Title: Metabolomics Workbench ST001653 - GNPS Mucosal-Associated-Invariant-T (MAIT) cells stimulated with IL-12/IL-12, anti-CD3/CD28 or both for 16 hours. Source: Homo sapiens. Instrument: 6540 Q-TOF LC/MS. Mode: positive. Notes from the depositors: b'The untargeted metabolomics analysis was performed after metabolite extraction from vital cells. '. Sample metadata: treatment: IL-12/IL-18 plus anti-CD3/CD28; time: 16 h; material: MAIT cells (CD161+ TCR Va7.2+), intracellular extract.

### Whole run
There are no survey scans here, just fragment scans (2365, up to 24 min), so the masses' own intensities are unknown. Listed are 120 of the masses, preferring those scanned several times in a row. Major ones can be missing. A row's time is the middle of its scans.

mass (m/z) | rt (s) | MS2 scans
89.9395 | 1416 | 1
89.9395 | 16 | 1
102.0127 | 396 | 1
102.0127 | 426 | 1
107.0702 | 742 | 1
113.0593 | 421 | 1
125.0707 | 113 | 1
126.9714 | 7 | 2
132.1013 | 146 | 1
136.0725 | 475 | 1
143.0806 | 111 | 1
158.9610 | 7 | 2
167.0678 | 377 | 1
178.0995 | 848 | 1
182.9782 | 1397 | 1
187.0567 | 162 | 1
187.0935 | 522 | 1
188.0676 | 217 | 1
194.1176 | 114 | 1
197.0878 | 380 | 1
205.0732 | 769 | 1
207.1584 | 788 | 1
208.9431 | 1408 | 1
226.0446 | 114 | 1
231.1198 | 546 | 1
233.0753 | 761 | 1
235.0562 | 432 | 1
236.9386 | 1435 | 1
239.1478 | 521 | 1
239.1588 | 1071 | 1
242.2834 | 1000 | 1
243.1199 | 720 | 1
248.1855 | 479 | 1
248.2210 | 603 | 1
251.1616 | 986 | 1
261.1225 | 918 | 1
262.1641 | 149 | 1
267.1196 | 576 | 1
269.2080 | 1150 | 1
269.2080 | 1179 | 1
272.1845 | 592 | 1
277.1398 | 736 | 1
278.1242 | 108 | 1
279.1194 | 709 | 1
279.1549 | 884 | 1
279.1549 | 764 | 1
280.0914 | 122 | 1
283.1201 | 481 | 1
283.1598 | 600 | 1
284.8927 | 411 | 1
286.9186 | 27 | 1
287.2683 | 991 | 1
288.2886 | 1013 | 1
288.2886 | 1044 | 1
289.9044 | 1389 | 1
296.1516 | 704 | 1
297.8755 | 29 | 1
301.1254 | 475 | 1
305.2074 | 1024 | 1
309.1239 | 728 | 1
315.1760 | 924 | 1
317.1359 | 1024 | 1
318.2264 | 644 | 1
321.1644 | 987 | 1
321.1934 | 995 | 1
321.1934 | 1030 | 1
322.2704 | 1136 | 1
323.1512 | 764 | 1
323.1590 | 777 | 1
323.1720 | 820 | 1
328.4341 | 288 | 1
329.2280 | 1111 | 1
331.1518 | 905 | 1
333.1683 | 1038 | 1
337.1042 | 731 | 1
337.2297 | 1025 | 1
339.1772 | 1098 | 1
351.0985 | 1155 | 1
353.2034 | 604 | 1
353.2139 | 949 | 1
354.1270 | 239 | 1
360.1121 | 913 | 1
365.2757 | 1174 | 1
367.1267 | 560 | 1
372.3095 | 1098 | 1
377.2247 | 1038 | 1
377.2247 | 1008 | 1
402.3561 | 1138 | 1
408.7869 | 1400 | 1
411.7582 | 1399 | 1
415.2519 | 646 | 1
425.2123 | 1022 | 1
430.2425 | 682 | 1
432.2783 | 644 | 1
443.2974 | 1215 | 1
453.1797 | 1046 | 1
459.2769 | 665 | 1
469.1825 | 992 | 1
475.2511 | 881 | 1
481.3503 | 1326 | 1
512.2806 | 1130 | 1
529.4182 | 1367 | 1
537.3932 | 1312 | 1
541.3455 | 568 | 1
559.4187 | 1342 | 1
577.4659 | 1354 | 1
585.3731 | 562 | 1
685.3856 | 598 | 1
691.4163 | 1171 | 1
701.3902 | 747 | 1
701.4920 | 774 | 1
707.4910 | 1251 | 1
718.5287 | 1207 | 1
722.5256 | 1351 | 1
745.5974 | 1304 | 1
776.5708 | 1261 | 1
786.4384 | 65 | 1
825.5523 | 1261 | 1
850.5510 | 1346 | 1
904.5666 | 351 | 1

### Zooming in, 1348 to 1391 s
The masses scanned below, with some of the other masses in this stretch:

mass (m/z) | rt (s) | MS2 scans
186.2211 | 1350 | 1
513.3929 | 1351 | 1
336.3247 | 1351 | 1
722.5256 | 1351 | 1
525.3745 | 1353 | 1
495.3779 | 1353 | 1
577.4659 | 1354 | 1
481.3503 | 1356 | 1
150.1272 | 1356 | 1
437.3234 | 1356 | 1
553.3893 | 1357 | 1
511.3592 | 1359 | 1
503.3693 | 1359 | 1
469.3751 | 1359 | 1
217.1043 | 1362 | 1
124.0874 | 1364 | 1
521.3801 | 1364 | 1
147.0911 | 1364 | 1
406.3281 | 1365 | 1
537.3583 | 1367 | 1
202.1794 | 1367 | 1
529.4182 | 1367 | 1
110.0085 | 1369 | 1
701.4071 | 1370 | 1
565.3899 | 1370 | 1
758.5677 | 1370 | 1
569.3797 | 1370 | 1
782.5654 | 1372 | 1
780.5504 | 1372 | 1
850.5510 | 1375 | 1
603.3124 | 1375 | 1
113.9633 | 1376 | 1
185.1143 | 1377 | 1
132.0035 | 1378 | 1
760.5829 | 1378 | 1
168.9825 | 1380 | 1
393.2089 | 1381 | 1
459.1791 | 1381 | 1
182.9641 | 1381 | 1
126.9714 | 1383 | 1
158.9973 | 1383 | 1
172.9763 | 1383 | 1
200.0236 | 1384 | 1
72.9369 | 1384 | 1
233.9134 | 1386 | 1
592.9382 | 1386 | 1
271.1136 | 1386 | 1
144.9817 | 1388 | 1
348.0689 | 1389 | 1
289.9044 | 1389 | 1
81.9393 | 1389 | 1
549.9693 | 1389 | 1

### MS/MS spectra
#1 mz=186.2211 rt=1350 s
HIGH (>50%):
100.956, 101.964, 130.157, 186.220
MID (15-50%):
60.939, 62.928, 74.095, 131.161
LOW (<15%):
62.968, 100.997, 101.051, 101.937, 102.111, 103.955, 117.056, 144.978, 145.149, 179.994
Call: Ion formula C12H28N+; adduct and structure open. A better scan would help confirm this. Some main peaks are unassigned, so the spectrum may be mixed.

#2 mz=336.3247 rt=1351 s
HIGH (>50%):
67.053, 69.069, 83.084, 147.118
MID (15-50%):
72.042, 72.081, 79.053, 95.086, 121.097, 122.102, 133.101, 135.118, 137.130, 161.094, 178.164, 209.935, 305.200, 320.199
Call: Ion formula C22H42NO+; adduct and structure open. A better scan would help confirm this.

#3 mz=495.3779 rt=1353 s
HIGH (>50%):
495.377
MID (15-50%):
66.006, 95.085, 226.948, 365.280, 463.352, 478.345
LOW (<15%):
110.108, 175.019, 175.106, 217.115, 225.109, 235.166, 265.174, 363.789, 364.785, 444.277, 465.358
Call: Mass differences fit CH4O to 463.352.

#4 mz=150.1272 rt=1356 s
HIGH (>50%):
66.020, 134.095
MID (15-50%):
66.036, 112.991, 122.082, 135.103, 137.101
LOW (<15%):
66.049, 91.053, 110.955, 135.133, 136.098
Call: Tentative composition C10H16N+. Some main peaks are unassigned, so the spectrum may be mixed.

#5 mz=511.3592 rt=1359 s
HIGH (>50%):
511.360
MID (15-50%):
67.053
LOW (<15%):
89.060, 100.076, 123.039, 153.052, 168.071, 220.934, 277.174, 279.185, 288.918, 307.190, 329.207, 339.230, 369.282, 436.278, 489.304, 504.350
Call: Unassigned.

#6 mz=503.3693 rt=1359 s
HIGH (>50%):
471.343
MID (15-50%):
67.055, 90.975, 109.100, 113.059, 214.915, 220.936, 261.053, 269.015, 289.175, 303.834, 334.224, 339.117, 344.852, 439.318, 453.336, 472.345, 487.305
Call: Mass differences fit CH4O to 471.343.

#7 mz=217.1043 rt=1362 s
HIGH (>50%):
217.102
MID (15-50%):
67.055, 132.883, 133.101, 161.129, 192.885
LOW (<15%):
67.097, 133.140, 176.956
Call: No annotation.

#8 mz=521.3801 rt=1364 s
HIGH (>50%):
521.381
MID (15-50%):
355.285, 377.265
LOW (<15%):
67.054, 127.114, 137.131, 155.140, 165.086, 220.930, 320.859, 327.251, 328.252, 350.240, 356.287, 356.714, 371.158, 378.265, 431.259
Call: Assigned product ions: 377.265 C21H38NaO4+, 355.285 C21H39O4+, 67.054 C5H7+. Likely formula C29H54O6 ([M+Na]+, ion C29H54NaO6+). Likely class: Glycerolipids.

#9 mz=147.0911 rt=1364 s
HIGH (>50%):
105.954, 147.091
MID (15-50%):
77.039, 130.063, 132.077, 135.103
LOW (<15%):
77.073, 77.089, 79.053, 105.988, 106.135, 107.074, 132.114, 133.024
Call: Peaks explained: 79.053 C6H7+, 77.039 C6H5+. Tentative composition C9H11N2+.

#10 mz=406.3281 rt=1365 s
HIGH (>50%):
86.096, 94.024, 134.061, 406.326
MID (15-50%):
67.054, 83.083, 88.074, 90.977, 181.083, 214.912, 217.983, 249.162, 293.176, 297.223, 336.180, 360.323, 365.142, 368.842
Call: Mass differences fit CH2O2 to 360.323.

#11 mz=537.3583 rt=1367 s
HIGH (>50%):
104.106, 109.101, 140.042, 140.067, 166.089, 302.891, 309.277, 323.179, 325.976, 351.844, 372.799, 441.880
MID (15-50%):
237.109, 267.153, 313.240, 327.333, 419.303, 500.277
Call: Unknown.

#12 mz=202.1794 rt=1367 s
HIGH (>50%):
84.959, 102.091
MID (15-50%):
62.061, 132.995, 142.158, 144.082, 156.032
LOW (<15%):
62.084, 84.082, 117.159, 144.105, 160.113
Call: Mass differences fit C2H4O2 to 142.158. Fragment formulas: 142.158 C9H20N+, 102.091 C5H12NO+, 62.061 C2H8NO+. [M+H]+ of C11H23NO2, probably 4-Hydroxy-1-(2-hydroxyethyl)-2,2,6,6-tetramethylpiperidine, CC1(C)CC(O)CC(C)(C)N1CCO.
Possible structures for C11H23NO2 [M+H]+ (probability):
- 4-Hydroxy-1-(2-hydroxyethyl)-2,2,6,6-tetramethylpiperidine, CC1(C)CC(O)CC(C)(C)N1CCO (0.83)
- not listed (0.17)

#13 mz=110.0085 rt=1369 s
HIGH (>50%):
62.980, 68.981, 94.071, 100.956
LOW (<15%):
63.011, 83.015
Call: Reads as inorganic or metal-containing ion.

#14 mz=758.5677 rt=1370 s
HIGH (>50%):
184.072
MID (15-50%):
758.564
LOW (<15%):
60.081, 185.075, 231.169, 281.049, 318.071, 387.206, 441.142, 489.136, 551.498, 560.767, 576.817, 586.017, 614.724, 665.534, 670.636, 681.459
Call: Peaks explained: 387.206 C23H32O3P+, 184.072 C5H15NO4P+, 60.081 C3H10N+. Lipid: PC 34:2 (C42H80NO8P, [M+H]+).

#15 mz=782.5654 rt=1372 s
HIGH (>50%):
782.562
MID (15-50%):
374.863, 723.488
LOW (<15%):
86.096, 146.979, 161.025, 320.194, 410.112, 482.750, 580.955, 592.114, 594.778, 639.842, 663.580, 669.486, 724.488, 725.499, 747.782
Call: Peaks explained: 724.488 C38H72NNaO8P+, 320.194 C13H32NNaO4P+, 86.096 C5H12N+. Tentative composition C42H82NNaO8P+.

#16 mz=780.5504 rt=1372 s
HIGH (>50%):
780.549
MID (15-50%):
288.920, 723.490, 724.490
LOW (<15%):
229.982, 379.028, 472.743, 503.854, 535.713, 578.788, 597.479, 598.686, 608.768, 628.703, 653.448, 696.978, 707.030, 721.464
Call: Elutes with scan 14, and the two masses fit one molecule, C42H80NO8P, as [M+H]+ there and [M+Na]+ here. Mass differences fit C4H8 to 724.490. Assigned product ions: 724.490 C38H72NNaO8P+, 723.490 C39H73NaO8P+. A weak lead: PC 34:2, C42H80NO8P, [M+Na]+.

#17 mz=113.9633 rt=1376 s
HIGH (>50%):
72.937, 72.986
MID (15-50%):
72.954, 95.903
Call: Reads as inorganic or metal-containing ion.

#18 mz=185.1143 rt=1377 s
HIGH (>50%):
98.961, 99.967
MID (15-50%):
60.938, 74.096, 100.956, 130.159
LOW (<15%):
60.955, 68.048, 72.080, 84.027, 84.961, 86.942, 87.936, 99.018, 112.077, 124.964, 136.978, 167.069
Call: No annotation.

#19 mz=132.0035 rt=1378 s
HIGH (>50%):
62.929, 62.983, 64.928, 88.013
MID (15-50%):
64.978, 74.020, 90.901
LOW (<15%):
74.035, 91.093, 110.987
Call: Reads as inorganic or metal-containing ion.

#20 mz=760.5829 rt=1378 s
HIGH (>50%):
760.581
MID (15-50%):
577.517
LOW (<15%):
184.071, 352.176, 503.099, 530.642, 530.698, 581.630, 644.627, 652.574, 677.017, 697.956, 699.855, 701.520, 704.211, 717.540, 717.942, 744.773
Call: Assigned ions: 717.540 C40H78O8P+, 577.517 C37H69O4+. Tentative composition C42H83NO8P+.

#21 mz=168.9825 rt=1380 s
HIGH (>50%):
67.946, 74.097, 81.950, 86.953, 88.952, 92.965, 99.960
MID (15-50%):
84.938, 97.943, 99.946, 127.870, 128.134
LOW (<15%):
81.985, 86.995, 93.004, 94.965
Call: Reads as inorganic or metal-containing ion.

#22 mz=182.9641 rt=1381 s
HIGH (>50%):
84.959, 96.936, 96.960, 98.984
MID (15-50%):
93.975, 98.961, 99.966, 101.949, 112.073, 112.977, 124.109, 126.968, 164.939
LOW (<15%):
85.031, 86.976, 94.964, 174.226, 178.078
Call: Reads as inorganic or metal-containing ion.

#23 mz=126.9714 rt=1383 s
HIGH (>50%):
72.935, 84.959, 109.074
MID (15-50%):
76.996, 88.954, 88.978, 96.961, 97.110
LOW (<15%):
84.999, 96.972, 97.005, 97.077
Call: Reads as inorganic or metal-containing ion. A better scan would help confirm this.

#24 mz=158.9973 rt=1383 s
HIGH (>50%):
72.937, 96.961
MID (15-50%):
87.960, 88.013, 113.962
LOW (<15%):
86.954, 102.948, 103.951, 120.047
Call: Reads as inorganic or metal-containing ion.

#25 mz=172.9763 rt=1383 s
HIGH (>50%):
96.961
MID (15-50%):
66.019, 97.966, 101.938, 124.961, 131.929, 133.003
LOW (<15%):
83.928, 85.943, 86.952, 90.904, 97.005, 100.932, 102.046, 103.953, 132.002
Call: Reads as inorganic or metal-containing ion.

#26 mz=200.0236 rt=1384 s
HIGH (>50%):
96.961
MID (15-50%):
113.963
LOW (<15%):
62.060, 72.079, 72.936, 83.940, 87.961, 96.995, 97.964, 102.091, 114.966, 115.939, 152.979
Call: Reads as inorganic or metal-containing ion.

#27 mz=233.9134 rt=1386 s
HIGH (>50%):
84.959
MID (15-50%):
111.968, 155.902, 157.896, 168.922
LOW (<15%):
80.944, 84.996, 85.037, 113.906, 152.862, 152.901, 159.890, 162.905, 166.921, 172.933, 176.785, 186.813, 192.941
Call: Reads as inorganic or metal-containing ion.

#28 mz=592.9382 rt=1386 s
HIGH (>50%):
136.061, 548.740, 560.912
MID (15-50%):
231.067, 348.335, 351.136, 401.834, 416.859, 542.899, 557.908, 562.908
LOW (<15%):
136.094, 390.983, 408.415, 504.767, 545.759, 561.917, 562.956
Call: Reads as inorganic or metal-containing ion.

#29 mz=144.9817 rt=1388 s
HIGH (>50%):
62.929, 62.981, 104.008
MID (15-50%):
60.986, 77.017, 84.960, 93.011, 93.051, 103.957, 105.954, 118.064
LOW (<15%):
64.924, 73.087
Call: Reads as inorganic or metal-containing ion. A better scan would help confirm this.

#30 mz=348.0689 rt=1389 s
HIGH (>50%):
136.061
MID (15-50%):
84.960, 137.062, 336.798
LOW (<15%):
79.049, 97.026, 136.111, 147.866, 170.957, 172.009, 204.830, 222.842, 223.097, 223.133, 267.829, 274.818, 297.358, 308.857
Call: [M+H]+ of C10H14N5O7P; a weak lead is adenosine 5'-monophosphate, Nc1ncnc2c1ncn2C1OC(COP(=O)(O)O)C(O)C1O or something close to it.
Possible structures for C10H14N5O7P [M+H]+ (probability):
- adenosine 5'-monophosphate, Nc1ncnc2c1ncn2C1OC(COP(=O)(O)O)C(O)C1O (0.32)
- 2'-Adenylic acid, Nc1ncnc2c1ncn2C1OC(CO)C(O)C1OP(=O)(O)O (0.05)
- not listed (0.63)

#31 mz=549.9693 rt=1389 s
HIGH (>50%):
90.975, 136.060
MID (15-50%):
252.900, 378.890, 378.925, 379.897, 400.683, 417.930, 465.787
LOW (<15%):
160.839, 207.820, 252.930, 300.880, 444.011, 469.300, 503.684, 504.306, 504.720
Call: Reads as inorganic or metal-containing ion.

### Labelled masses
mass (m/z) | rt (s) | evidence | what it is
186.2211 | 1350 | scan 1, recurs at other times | probably C12H28N+ (the spectrum may be mixed) (perhaps background, or a peak's tail)
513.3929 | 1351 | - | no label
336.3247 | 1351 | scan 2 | probably C22H42NO+
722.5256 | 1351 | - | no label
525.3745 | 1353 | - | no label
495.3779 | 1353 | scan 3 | no label
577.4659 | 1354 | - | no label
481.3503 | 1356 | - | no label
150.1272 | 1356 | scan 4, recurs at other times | tentatively C10H16N+ (the spectrum may be mixed) (perhaps background, or a peak's tail)
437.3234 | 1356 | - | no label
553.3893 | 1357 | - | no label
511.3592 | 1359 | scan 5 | no label
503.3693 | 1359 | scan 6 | no label
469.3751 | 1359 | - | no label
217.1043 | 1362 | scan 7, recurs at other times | no label (perhaps background, or a peak's tail)
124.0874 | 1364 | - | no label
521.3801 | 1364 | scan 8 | probably C29H54O6 [M+Na]+
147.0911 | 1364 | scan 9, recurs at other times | tentatively C9H11N2+ (perhaps background, or a peak's tail)
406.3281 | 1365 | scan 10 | no label
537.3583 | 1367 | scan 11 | no label
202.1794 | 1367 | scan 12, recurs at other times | likely 4-Hydroxy-1-(2-hydroxyethyl)-2,2,6,6-tetramethylpiperidine, C11H23NO2 [M+H]+, usually a lab contaminant (perhaps background, or a peak's tail)
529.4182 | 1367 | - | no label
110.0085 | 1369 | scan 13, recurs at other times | probably an inorganic or metal-containing ion (perhaps background, or a peak's tail)
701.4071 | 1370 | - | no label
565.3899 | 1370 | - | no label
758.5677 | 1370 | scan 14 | PC 34:2, C42H80NO8P [M+H]+
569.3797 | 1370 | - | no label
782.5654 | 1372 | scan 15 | tentatively C42H82NNaO8P+
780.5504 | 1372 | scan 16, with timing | probably [M+Na]+ of the molecule that gives 758.5677 (PC 34:2)
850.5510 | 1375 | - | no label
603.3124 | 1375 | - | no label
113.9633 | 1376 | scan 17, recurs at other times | probably an inorganic or metal-containing ion (perhaps background, or a peak's tail)
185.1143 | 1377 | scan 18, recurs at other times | no label (perhaps background, or a peak's tail)
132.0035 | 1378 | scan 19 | probably an inorganic or metal-containing ion
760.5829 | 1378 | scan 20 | tentatively C42H83NO8P+
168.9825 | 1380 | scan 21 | probably an inorganic or metal-containing ion
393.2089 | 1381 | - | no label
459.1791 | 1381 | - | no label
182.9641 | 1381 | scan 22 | probably an inorganic or metal-containing ion
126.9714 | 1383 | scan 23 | probably an inorganic or metal-containing ion
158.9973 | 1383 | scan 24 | probably an inorganic or metal-containing ion
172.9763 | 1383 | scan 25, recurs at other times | probably an inorganic or metal-containing ion (perhaps background, or a peak's tail)
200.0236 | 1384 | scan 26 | probably an inorganic or metal-containing ion
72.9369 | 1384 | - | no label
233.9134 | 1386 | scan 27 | probably an inorganic or metal-containing ion
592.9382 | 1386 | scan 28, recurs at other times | probably an inorganic or metal-containing ion (perhaps background, or a peak's tail)
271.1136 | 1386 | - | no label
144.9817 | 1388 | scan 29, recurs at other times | probably an inorganic or metal-containing ion (perhaps background, or a peak's tail)
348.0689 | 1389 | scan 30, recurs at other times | tentatively adenosine 5'-monophosphate or an isomer, C10H14N5O7P [M+H]+ (perhaps background, or a peak's tail)
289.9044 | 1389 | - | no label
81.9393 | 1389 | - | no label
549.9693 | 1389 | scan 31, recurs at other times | probably an inorganic or metal-containing ion (perhaps background, or a peak's tail)

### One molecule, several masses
- At 1370 s, 2 masses probably come from one molecule, PC 34:2 (C42H80NO8P): 758.5677 [M+H]+ and 780.5504 [M+Na]+.